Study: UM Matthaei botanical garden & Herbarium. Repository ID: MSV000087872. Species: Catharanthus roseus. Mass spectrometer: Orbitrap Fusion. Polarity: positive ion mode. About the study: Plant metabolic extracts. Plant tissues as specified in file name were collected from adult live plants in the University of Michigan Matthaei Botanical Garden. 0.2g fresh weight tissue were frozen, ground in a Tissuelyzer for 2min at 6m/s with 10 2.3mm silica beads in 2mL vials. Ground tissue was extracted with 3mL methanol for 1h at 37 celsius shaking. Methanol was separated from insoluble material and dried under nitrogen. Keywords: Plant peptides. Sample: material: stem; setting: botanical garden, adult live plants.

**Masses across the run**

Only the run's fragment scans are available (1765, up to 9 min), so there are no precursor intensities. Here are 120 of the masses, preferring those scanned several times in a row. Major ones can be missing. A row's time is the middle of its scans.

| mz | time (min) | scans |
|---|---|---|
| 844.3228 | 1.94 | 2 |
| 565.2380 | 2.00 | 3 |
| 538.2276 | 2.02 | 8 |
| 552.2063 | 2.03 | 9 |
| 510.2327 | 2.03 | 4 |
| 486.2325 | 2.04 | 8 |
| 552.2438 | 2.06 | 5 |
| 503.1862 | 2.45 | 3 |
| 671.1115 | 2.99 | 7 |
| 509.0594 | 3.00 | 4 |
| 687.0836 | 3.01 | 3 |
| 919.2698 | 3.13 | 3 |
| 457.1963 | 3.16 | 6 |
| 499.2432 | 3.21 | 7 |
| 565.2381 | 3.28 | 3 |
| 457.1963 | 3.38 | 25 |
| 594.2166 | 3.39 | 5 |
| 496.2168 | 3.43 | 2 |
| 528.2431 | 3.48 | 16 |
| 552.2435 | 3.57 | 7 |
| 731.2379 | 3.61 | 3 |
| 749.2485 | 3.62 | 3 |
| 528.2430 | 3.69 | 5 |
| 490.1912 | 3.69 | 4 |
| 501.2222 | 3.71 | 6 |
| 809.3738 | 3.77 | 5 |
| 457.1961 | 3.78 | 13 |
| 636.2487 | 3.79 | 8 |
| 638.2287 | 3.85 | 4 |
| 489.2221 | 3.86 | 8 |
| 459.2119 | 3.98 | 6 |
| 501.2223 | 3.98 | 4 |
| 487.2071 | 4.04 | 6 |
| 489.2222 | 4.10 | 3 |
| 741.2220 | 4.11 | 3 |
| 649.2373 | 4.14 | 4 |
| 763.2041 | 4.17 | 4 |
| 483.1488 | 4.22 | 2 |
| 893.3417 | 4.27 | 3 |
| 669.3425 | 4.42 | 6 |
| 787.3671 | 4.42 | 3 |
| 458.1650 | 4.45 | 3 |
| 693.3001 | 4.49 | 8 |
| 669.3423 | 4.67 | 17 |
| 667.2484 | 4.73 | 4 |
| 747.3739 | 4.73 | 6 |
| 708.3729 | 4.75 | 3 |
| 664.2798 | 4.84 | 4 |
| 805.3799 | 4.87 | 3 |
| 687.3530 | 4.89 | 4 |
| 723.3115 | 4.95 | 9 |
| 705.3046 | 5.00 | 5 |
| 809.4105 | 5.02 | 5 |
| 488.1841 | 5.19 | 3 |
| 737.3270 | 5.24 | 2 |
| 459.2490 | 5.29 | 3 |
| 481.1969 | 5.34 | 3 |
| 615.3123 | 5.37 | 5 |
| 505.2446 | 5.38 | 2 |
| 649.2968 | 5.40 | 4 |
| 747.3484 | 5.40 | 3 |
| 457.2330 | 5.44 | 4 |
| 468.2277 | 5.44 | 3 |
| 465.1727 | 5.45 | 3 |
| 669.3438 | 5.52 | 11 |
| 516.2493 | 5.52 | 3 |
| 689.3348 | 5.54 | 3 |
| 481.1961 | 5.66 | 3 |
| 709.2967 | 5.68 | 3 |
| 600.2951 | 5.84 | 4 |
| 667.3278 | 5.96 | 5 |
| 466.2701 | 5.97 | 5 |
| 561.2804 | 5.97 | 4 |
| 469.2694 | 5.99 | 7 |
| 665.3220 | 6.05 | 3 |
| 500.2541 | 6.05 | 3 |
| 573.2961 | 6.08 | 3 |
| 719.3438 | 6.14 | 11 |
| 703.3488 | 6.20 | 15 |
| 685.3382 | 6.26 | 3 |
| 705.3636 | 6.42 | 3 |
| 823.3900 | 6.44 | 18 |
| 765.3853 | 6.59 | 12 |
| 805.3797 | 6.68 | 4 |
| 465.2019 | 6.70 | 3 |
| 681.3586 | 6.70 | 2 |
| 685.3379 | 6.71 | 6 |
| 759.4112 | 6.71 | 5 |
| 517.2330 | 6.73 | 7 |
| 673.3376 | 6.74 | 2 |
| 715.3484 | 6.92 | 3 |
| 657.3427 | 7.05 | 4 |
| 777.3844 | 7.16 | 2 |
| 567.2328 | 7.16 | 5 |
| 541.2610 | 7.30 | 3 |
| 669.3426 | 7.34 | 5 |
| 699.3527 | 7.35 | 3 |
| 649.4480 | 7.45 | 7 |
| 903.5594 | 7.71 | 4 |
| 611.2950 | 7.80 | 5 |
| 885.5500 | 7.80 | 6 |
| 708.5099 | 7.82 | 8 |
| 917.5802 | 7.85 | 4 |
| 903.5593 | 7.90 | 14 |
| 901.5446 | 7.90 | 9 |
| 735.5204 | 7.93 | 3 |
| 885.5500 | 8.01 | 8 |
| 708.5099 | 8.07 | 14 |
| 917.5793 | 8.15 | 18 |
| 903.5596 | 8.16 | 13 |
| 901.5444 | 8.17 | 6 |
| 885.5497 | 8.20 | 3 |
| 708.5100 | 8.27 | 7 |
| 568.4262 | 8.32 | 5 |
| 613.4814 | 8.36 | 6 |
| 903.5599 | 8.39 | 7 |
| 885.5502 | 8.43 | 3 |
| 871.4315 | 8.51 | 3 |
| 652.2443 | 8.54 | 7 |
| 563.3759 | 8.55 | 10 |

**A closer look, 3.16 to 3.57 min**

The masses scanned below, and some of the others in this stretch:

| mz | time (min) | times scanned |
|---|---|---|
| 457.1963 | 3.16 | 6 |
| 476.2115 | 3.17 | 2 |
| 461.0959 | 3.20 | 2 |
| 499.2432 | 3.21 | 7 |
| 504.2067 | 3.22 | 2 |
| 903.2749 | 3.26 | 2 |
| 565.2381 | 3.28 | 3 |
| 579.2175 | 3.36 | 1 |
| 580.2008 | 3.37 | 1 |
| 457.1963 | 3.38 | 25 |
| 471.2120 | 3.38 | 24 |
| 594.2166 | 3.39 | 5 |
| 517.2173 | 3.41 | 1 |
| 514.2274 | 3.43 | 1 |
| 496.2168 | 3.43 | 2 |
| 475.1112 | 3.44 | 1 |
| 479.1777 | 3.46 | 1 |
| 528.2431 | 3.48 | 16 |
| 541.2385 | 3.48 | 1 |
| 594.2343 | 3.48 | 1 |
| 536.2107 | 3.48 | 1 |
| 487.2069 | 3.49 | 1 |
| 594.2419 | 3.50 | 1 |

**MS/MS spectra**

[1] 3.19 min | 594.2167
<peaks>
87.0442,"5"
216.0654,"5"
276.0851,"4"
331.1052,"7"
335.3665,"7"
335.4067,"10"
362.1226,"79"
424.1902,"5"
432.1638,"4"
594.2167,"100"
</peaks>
Tentative composition C26H37NNaO13+. Another ion of the same compound would help confirm this.
Peak assignments:
  m/z 594.2167 precursor
  m/z 432.1638 C20H27NNaO8+
  m/z 276.0851 C12H15NNaO5+
  m/z 216.0654 C12H10NO3+
  m/z 87.0442 C4H7O2+

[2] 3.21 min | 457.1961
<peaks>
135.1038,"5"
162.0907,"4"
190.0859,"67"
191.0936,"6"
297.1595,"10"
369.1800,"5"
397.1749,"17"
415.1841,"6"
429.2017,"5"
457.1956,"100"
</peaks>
Likely formula C24H28N2O7 ([M+H]+, ion C24H29N2O7+).
Peak assignments:
  m/z 457.1956 precursor
  m/z 429.2017 C23H29N2O6+ (loss of CO)
  m/z 397.1749 C22H25N2O5+ (loss of C2H4O2)
  m/z 369.1800 C21H25N2O4+ (loss of C3H4O3)
  m/z 297.1595 C18H21N2O2+
  m/z 190.0859 C11H12NO2+
  m/z 162.0907 C10H12NO+

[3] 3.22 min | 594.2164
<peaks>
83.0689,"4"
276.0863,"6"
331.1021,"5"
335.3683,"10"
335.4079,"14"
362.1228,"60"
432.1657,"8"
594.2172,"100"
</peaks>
Tentative composition C26H37NNaO13+. Another ion of the same compound would help confirm this.
Peak assignments:
  m/z 594.2172 precursor
  m/z 432.1657 C22H26NO8+
  m/z 331.1021 C14H19O9+
  m/z 276.0863 C14H14NO5+

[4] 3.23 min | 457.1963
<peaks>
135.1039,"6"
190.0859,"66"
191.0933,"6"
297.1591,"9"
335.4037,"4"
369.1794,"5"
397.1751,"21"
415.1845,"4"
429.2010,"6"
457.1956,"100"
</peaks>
Likely formula C24H28N2O7 ([M+H]+, ion C24H29N2O7+).
Peak assignments:
  m/z 457.1956 precursor
  m/z 429.2010 C23H29N2O6+ (loss of CO)
  m/z 397.1751 C22H25N2O5+ (loss of C2H4O2)
  m/z 297.1591 C18H21N2O2+
  m/z 190.0859 C11H12NO2+

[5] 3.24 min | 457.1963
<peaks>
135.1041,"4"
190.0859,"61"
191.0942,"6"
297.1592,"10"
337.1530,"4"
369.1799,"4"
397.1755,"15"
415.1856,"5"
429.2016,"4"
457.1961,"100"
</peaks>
Likely formula C24H28N2O7 ([M+H]+, ion C24H29N2O7+).
Peak assignments:
  m/z 457.1961 precursor
  m/z 429.2016 C23H29N2O6+ (loss of CO)
  m/z 415.1856 C22H27N2O6+ (loss of C2H2O)
  m/z 397.1755 C22H25N2O5+ (loss of C2H4O2)
  m/z 369.1799 C21H25N2O4+ (loss of C3H4O3)
  m/z 297.1592 C18H21N2O2+
  m/z 191.0942 C11H13NO2+•
  m/z 190.0859 C11H12NO2+

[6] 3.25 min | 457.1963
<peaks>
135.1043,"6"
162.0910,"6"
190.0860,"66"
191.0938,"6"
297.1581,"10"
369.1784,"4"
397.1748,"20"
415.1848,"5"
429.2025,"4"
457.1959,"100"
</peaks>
Likely formula C24H28N2O7 ([M+H]+, ion C24H29N2O7+).
Peak assignments:
  m/z 457.1959 precursor
  m/z 429.2025 C23H29N2O6+ (loss of CO)
  m/z 415.1848 C22H27N2O6+ (loss of C2H2O)
  m/z 397.1748 C22H25N2O5+ (loss of C2H4O2)
  m/z 297.1581 C15H23NO5+•
  m/z 190.0860 C11H12NO2+
  m/z 162.0910 C10H12NO+

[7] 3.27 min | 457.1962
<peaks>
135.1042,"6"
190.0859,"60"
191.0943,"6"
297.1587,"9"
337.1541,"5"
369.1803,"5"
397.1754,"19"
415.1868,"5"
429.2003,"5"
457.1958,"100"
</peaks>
Likely formula C24H28N2O7 ([M+H]+, ion C24H29N2O7+).
Peak assignments:
  m/z 457.1958 precursor
  m/z 429.2003 C23H29N2O6+ (loss of CO)
  m/z 415.1868 C22H27N2O6+ (loss of C2H2O)
  m/z 397.1754 C22H25N2O5+ (loss of C2H4O2)
  m/z 369.1803 C21H25N2O4+ (loss of C3H4O3)
  m/z 337.1541 C20H21N2O3+
  m/z 297.1587 C18H21N2O2+
  m/z 191.0943 C11H13NO2+•
  m/z 190.0859 C11H12NO2+

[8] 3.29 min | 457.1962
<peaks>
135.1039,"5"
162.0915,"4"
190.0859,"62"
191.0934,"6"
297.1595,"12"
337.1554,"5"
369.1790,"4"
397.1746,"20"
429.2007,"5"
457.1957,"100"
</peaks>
Likely formula C24H28N2O7 ([M+H]+, ion C24H29N2O7+).
Peak assignments:
  m/z 457.1957 precursor
  m/z 429.2007 C23H29N2O6+ (loss of CO)
  m/z 397.1746 C22H25N2O5+ (loss of C2H4O2)
  m/z 337.1554 C20H21N2O3+
  m/z 297.1595 C18H21N2O2+
  m/z 190.0859 C11H12NO2+
  m/z 162.0915 C10H12NO+

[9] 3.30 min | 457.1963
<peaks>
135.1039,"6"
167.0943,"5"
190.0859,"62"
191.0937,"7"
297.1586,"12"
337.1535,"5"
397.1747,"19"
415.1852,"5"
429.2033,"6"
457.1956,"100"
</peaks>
Likely formula C24H28N2O7 ([M+H]+, ion C24H29N2O7+).
Peak assignments:
  m/z 457.1956 precursor
  m/z 429.2033 C23H29N2O6+ (loss of CO)
  m/z 415.1852 C22H27N2O6+ (loss of C2H2O)
  m/z 397.1747 C22H25N2O5+ (loss of C2H4O2)
  m/z 337.1535 C20H21N2O3+
  m/z 297.1586 C18H21N2O2+
  m/z 191.0937 C11H13NO2+•
  m/z 190.0859 C11H12NO2+

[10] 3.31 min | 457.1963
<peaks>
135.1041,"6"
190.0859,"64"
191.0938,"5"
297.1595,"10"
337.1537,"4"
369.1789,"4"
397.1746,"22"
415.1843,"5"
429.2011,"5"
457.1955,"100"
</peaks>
Likely formula C24H28N2O7 ([M+H]+, ion C24H29N2O7+).
Peak assignments:
  m/z 457.1955 precursor
  m/z 429.2011 C23H29N2O6+ (loss of CO)
  m/z 397.1746 C22H25N2O5+ (loss of C2H4O2)
  m/z 337.1537 C20H21N2O3+
  m/z 297.1595 C18H21N2O2+
  m/z 190.0859 C11H12NO2+

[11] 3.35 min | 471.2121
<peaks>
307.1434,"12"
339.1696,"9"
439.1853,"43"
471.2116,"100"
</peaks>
Likely formula C25H30N2O7 ([M+H]+, ion C25H31N2O7+). Likely class: Strychnos alkaloids.
Peak assignments:
  m/z 471.2116 precursor
  m/z 439.1853 C24H27N2O6+ (loss of CH4O)
  m/z 339.1696 C20H23N2O3+
  m/z 307.1434 C19H19N2O2+
Structure candidates for C25H30N2O7 [M+H]+, most likely first:
  CC=C1CN2CCC34C(=C(C(=O)OC)C1CC23)Nc1c(OC2OCC(O)C(O)C2O)cccc14, p=0.16
  not listed, p=0.84

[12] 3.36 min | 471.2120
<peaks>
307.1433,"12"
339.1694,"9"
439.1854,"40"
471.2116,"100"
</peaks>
Likely formula C25H30N2O7 ([M+H]+, ion C25H31N2O7+). Likely class: Strychnos alkaloids.
Peak assignments:
  m/z 471.2116 precursor
  m/z 439.1854 C24H27N2O6+ (loss of CH4O)
  m/z 339.1694 C20H23N2O3+
  m/z 307.1433 C19H19N2O2+
Structure candidates for C25H30N2O7 [M+H]+, most likely first:
  CC=C1CN2CCC34C(=C(C(=O)OC)C1CC23)Nc1c(OC2OCC(O)C(O)C2O)cccc14, p=0.16
  not listed, p=0.84

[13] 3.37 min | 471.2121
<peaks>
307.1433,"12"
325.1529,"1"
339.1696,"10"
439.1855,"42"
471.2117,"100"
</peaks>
Likely formula C25H30N2O7 ([M+H]+, ion C25H31N2O7+).
Peak assignments:
  m/z 471.2117 precursor
  m/z 439.1855 C24H27N2O6+ (loss of CH4O)
  m/z 339.1696 C20H23N2O3+
  m/z 307.1433 C19H19N2O2+
Structure candidates for C25H30N2O7 [M+H]+, most likely first:
  CC=C1CN2CCC34C(=C(C(=O)OC)C1CC23)Nc1c(OC2OCC(O)C(O)C2O)cccc14, p=0.16
  not listed, p=0.84

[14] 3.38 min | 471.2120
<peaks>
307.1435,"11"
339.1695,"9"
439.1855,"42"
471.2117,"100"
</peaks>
Likely formula C25H30N2O7 ([M+H]+, ion C25H31N2O7+).
Peak assignments:
  m/z 471.2117 precursor
  m/z 439.1855 C24H27N2O6+ (loss of CH4O)
  m/z 339.1695 C20H23N2O3+
  m/z 307.1435 C19H19N2O2+
Structure candidates for C25H30N2O7 [M+H]+, most likely first:
  CC=C1CN2CCC34C(=C(C(=O)OC)C1CC23)Nc1c(OC2OCC(O)C(O)C2O)cccc14, p=0.16
  not listed, p=0.84

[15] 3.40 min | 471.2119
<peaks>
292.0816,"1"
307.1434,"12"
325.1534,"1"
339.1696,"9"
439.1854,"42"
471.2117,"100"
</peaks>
Likely formula C25H30N2O7 ([M+H]+, ion C25H31N2O7+). Likely class: Strychnos alkaloids.
Peak assignments:
  m/z 471.2117 precursor
  m/z 439.1854 C24H27N2O6+ (loss of CH4O)
  m/z 339.1696 C20H23N2O3+
  m/z 307.1434 C19H19N2O2+
Structure candidates for C25H30N2O7 [M+H]+, most likely first:
  CC=C1CN2CCC34C(=C(C(=O)OC)C1CC23)Nc1c(OC2OCC(O)C(O)C2O)cccc14, p=0.16
  not listed, p=0.84

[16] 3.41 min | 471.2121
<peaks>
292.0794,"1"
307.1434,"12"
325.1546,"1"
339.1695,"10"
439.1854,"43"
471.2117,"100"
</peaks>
Likely formula C25H30N2O7 ([M+H]+, ion C25H31N2O7+). Likely class: Strychnos alkaloids.
Peak assignments:
  m/z 471.2117 precursor
  m/z 439.1854 C24H27N2O6+ (loss of CH4O)
  m/z 339.1695 C20H23N2O3+
  m/z 307.1434 C19H19N2O2+
Structure candidates for C25H30N2O7 [M+H]+, most likely first:
  CC=C1CN2CCC34C(=C(C(=O)OC)C1CC23)Nc1c(OC2OCC(O)C(O)C2O)cccc14, p=0.16
  not listed, p=0.84

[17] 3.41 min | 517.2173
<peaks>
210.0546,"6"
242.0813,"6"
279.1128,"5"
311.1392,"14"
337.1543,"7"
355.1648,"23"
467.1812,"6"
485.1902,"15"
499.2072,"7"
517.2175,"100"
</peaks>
Tentative composition C26H33N2O9+.
Peak assignments:
  m/z 517.2175 precursor
  m/z 499.2072 C26H31N2O8+ (loss of H2O)
  m/z 485.1902 C25H29N2O8+ (loss of CH4O)
  m/z 467.1812 C25H27N2O7+
  m/z 355.1648 C20H23N2O4+
  m/z 337.1543 C20H21N2O3+
  m/z 311.1392 C18H19N2O3+
  m/z 279.1128 C17H15N2O2+
  m/z 242.0813 C14H12NO3+
  m/z 210.0546 C13H8NO2+

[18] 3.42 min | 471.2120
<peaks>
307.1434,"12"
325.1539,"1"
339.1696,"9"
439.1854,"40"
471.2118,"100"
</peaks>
Likely formula C25H30N2O7 ([M+H]+, ion C25H31N2O7+). Likely class: Strychnos alkaloids.
Peak assignments:
  m/z 471.2118 precursor
  m/z 439.1854 C24H27N2O6+ (loss of CH4O)
  m/z 339.1696 C20H23N2O3+
  m/z 307.1434 C19H19N2O2+
Structure candidates for C25H30N2O7 [M+H]+, most likely first:
  CC=C1CN2CCC34C(=C(C(=O)OC)C1CC23)Nc1c(OC2OCC(O)C(O)C2O)cccc14, p=0.16
  not listed, p=0.84

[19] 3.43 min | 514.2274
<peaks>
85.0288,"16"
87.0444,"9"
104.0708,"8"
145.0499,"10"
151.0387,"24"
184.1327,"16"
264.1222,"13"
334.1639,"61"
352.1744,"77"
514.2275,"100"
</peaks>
Tentative composition C24H36NO11+. This scan alone may not settle the call.
Peak assignments:
  m/z 514.2275 precursor
  m/z 352.1744 C18H26NO6+
  m/z 334.1639 C18H24NO5+
  m/z 264.1222 C14H18NO4+
  m/z 184.1327 C10H18NO2+
  m/z 151.0387 C8H7O3+
  m/z 145.0499 C6H9O4+
  m/z 87.0444 C4H7O2+
  m/z 85.0288 C4H5O2+

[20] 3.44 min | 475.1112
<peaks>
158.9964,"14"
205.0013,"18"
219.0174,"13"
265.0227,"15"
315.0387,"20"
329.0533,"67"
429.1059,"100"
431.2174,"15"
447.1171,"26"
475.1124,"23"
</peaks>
Neutral losses: CO to 447.1171, CH2O2 to 429.1059, C6H10O4 to 329.0533. Candidate ion formulas, none certain: C19H24ClN2O10+ 0.09.

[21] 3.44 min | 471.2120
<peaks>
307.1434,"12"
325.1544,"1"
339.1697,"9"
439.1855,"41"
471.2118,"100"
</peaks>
Likely formula C25H30N2O7 ([M+H]+, ion C25H31N2O7+). Likely class: Strychnos alkaloids.
Peak assignments:
  m/z 471.2118 precursor
  m/z 439.1855 C24H27N2O6+ (loss of CH4O)
  m/z 339.1697 C20H23N2O3+
  m/z 307.1434 C19H19N2O2+
Structure candidates for C25H30N2O7 [M+H]+, most likely first:
  CC=C1CN2CCC34C(=C(C(=O)OC)C1CC23)Nc1c(OC2OCC(O)C(O)C2O)cccc14, p=0.16
  not listed, p=0.84

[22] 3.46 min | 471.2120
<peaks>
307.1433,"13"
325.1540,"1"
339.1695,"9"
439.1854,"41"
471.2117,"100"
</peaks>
Likely formula C25H30N2O7 ([M+H]+, ion C25H31N2O7+). Likely class: Strychnos alkaloids.
Peak assignments:
  m/z 471.2117 precursor
  m/z 439.1854 C24H27N2O6+ (loss of CH4O)
  m/z 339.1695 C20H23N2O3+
  m/z 307.1433 C19H19N2O2+
Structure candidates for C25H30N2O7 [M+H]+, most likely first:
  CC=C1CN2CCC34C(=C(C(=O)OC)C1CC23)Nc1c(OC2OCC(O)C(O)C2O)cccc14, p=0.16
  not listed, p=0.84

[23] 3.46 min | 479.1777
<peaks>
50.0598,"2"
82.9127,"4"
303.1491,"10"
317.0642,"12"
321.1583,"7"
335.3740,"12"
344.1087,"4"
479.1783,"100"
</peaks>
Likely formula C24H28N2O7 ([M+Na]+, ion C24H28N2NaO7+). Another ion of the same compound would help confirm this.
Peak assignments:
  m/z 479.1783 precursor
  m/z 321.1583 C18H22N2NaO2+
  m/z 317.0642 C14H14NaO7+
  m/z 303.1491 C20H19N2O+

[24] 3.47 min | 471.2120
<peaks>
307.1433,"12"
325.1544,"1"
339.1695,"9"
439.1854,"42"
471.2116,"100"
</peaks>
Likely formula C25H30N2O7 ([M+H]+, ion C25H31N2O7+). Likely class: Strychnos alkaloids.
Peak assignments:
  m/z 471.2116 precursor
  m/z 439.1854 C24H27N2O6+ (loss of CH4O)
  m/z 339.1695 C20H23N2O3+
  m/z 307.1433 C19H19N2O2+
Structure candidates for C25H30N2O7 [M+H]+, most likely first:
  CC=C1CN2CCC34C(=C(C(=O)OC)C1CC23)Nc1c(OC2OCC(O)C(O)C2O)cccc14, p=0.16
  not listed, p=0.84

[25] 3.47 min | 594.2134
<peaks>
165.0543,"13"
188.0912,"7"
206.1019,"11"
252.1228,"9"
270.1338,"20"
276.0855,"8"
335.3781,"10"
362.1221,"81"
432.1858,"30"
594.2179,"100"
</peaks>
Candidate ion formulas, none certain: C35H32NO8+ 0.21.

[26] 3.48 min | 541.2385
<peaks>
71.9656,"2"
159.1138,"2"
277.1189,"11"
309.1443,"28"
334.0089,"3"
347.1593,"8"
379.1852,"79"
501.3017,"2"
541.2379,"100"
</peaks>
Neutral losses: C6H10O5 to 379.1852. Candidate ion formulas, none certain: C21H43NaO12P+ 0.31; C25H37N2O11+ 0.15.

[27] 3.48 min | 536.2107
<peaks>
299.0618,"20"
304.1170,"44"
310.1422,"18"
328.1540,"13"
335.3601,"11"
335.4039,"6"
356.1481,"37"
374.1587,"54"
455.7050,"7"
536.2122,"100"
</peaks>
Tentative composition C24H35NNaO11+. Another ion of the same compound would help confirm this.
Peak assignments:
  m/z 536.2122 precursor
  m/z 374.1587 C18H25NNaO6+
  m/z 356.1481 C18H23NNaO5+
  m/z 310.1422 C17H21NNaO3+
  m/z 299.0618 C9H15O11+

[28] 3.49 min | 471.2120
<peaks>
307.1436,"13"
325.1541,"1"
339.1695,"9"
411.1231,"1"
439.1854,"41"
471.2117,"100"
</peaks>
Likely formula C25H30N2O7 ([M+H]+, ion C25H31N2O7+). Likely class: Strychnos alkaloids.
Peak assignments:
  m/z 471.2117 precursor
  m/z 439.1854 C24H27N2O6+ (loss of CH4O)
  m/z 339.1695 C20H23N2O3+
  m/z 307.1436 C19H19N2O2+
Structure candidates for C25H30N2O7 [M+H]+, most likely first:
  CC=C1CN2CCC34C(=C(C(=O)OC)C1CC23)Nc1c(OC2OCC(O)C(O)C2O)cccc14, p=0.16
  not listed, p=0.84

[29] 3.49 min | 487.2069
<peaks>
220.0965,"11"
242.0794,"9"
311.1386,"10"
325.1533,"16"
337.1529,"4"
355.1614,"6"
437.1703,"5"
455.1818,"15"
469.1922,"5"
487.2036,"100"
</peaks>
Neutral losses: CH4O to 455.1818, C6H10O5 to 325.1533. Candidate ion formulas, none certain: C25H31N2O8+ 0.53. Top candidate: [M+H]+ of C25H30N2O8. If C25H31N2O8+: fragments: 455.1818 C24H27N2O7+, 437.1703 C24H25N2O6+, 325.1533 C19H21N2O3+, 311.1386 C18H19N2O3+, 220.0965 C12H14NO3+.

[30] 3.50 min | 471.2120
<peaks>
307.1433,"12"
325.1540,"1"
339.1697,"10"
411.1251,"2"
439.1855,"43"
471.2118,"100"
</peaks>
Likely formula C25H30N2O7 ([M+H]+, ion C25H31N2O7+). Likely class: Strychnos alkaloids.
Peak assignments:
  m/z 471.2118 precursor
  m/z 439.1855 C24H27N2O6+ (loss of CH4O)
  m/z 339.1697 C20H23N2O3+
  m/z 307.1433 C19H19N2O2+
Structure candidates for C25H30N2O7 [M+H]+, most likely first:
  CC=C1CN2CCC34C(=C(C(=O)OC)C1CC23)Nc1c(OC2OCC(O)C(O)C2O)cccc14, p=0.16
  not listed, p=0.84

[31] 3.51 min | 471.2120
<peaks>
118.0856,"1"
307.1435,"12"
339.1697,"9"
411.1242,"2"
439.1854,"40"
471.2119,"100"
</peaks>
Likely formula C25H30N2O7 ([M+H]+, ion C25H31N2O7+). Likely class: Strychnos alkaloids.
Peak assignments:
  m/z 471.2119 precursor
  m/z 439.1854 C24H27N2O6+ (loss of CH4O)
  m/z 339.1697 C20H23N2O3+
  m/z 307.1435 C19H19N2O2+
Structure candidates for C25H30N2O7 [M+H]+, most likely first:
  CC=C1CN2CCC34C(=C(C(=O)OC)C1CC23)Nc1c(OC2OCC(O)C(O)C2O)cccc14, p=0.16
  not listed, p=0.84

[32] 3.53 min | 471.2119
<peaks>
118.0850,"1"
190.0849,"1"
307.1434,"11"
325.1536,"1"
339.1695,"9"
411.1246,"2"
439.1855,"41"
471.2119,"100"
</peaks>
Likely formula C25H30N2O7 ([M+H]+, ion C25H31N2O7+). Likely class: Strychnos alkaloids.
Peak assignments:
  m/z 471.2119 precursor
  m/z 439.1855 C24H27N2O6+ (loss of CH4O)
  m/z 339.1695 C20H23N2O3+
  m/z 307.1434 C19H19N2O2+
Structure candidates for C25H30N2O7 [M+H]+, most likely first:
  CC=C1CN2CCC34C(=C(C(=O)OC)C1CC23)Nc1c(OC2OCC(O)C(O)C2O)cccc14, p=0.16
  not listed, p=0.84

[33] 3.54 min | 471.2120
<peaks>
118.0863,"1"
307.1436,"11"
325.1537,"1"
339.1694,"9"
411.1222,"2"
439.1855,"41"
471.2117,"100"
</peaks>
Likely formula C25H30N2O7 ([M+H]+, ion C25H31N2O7+). Likely class: Strychnos alkaloids.
Peak assignments:
  m/z 471.2117 precursor
  m/z 439.1855 C24H27N2O6+ (loss of CH4O)
  m/z 339.1694 C20H23N2O3+
  m/z 307.1436 C19H19N2O2+
Structure candidates for C25H30N2O7 [M+H]+, most likely first:
  CC=C1CN2CCC34C(=C(C(=O)OC)C1CC23)Nc1c(OC2OCC(O)C(O)C2O)cccc14, p=0.16
  not listed, p=0.84

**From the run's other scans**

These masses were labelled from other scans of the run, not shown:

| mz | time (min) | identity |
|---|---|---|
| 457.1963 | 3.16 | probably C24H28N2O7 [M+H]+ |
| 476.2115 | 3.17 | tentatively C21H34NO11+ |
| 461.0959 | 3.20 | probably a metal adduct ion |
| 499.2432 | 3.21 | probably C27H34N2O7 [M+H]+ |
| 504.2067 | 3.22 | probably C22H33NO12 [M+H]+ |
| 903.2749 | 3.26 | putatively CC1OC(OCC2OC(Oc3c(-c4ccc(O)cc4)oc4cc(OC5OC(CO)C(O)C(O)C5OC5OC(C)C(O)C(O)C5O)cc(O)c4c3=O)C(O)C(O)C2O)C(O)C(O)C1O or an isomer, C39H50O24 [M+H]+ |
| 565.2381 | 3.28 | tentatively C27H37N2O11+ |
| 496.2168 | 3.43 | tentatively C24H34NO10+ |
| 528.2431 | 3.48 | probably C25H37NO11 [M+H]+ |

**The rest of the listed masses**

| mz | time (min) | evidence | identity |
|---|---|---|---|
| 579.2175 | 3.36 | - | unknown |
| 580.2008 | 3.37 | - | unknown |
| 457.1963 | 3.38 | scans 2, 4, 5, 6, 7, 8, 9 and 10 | probably C24H28N2O7 [M+H]+ |
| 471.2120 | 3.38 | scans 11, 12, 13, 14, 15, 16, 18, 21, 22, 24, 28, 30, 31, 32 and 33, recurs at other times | probably C25H30N2O7 [M+H]+ (perhaps background, or a peak's tail) |
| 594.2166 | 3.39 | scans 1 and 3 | tentatively C26H37NNaO13+ |
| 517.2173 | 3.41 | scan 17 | tentatively C26H33N2O9+ |
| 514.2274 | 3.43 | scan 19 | tentatively C24H36NO11+ |
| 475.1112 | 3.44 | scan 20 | unknown |
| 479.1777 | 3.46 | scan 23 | probably C24H28N2O7 [M+Na]+ |
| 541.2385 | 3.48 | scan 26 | unknown |
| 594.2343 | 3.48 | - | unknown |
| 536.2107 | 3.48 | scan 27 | tentatively C24H35NNaO11+ |
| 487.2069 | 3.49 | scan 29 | unknown |
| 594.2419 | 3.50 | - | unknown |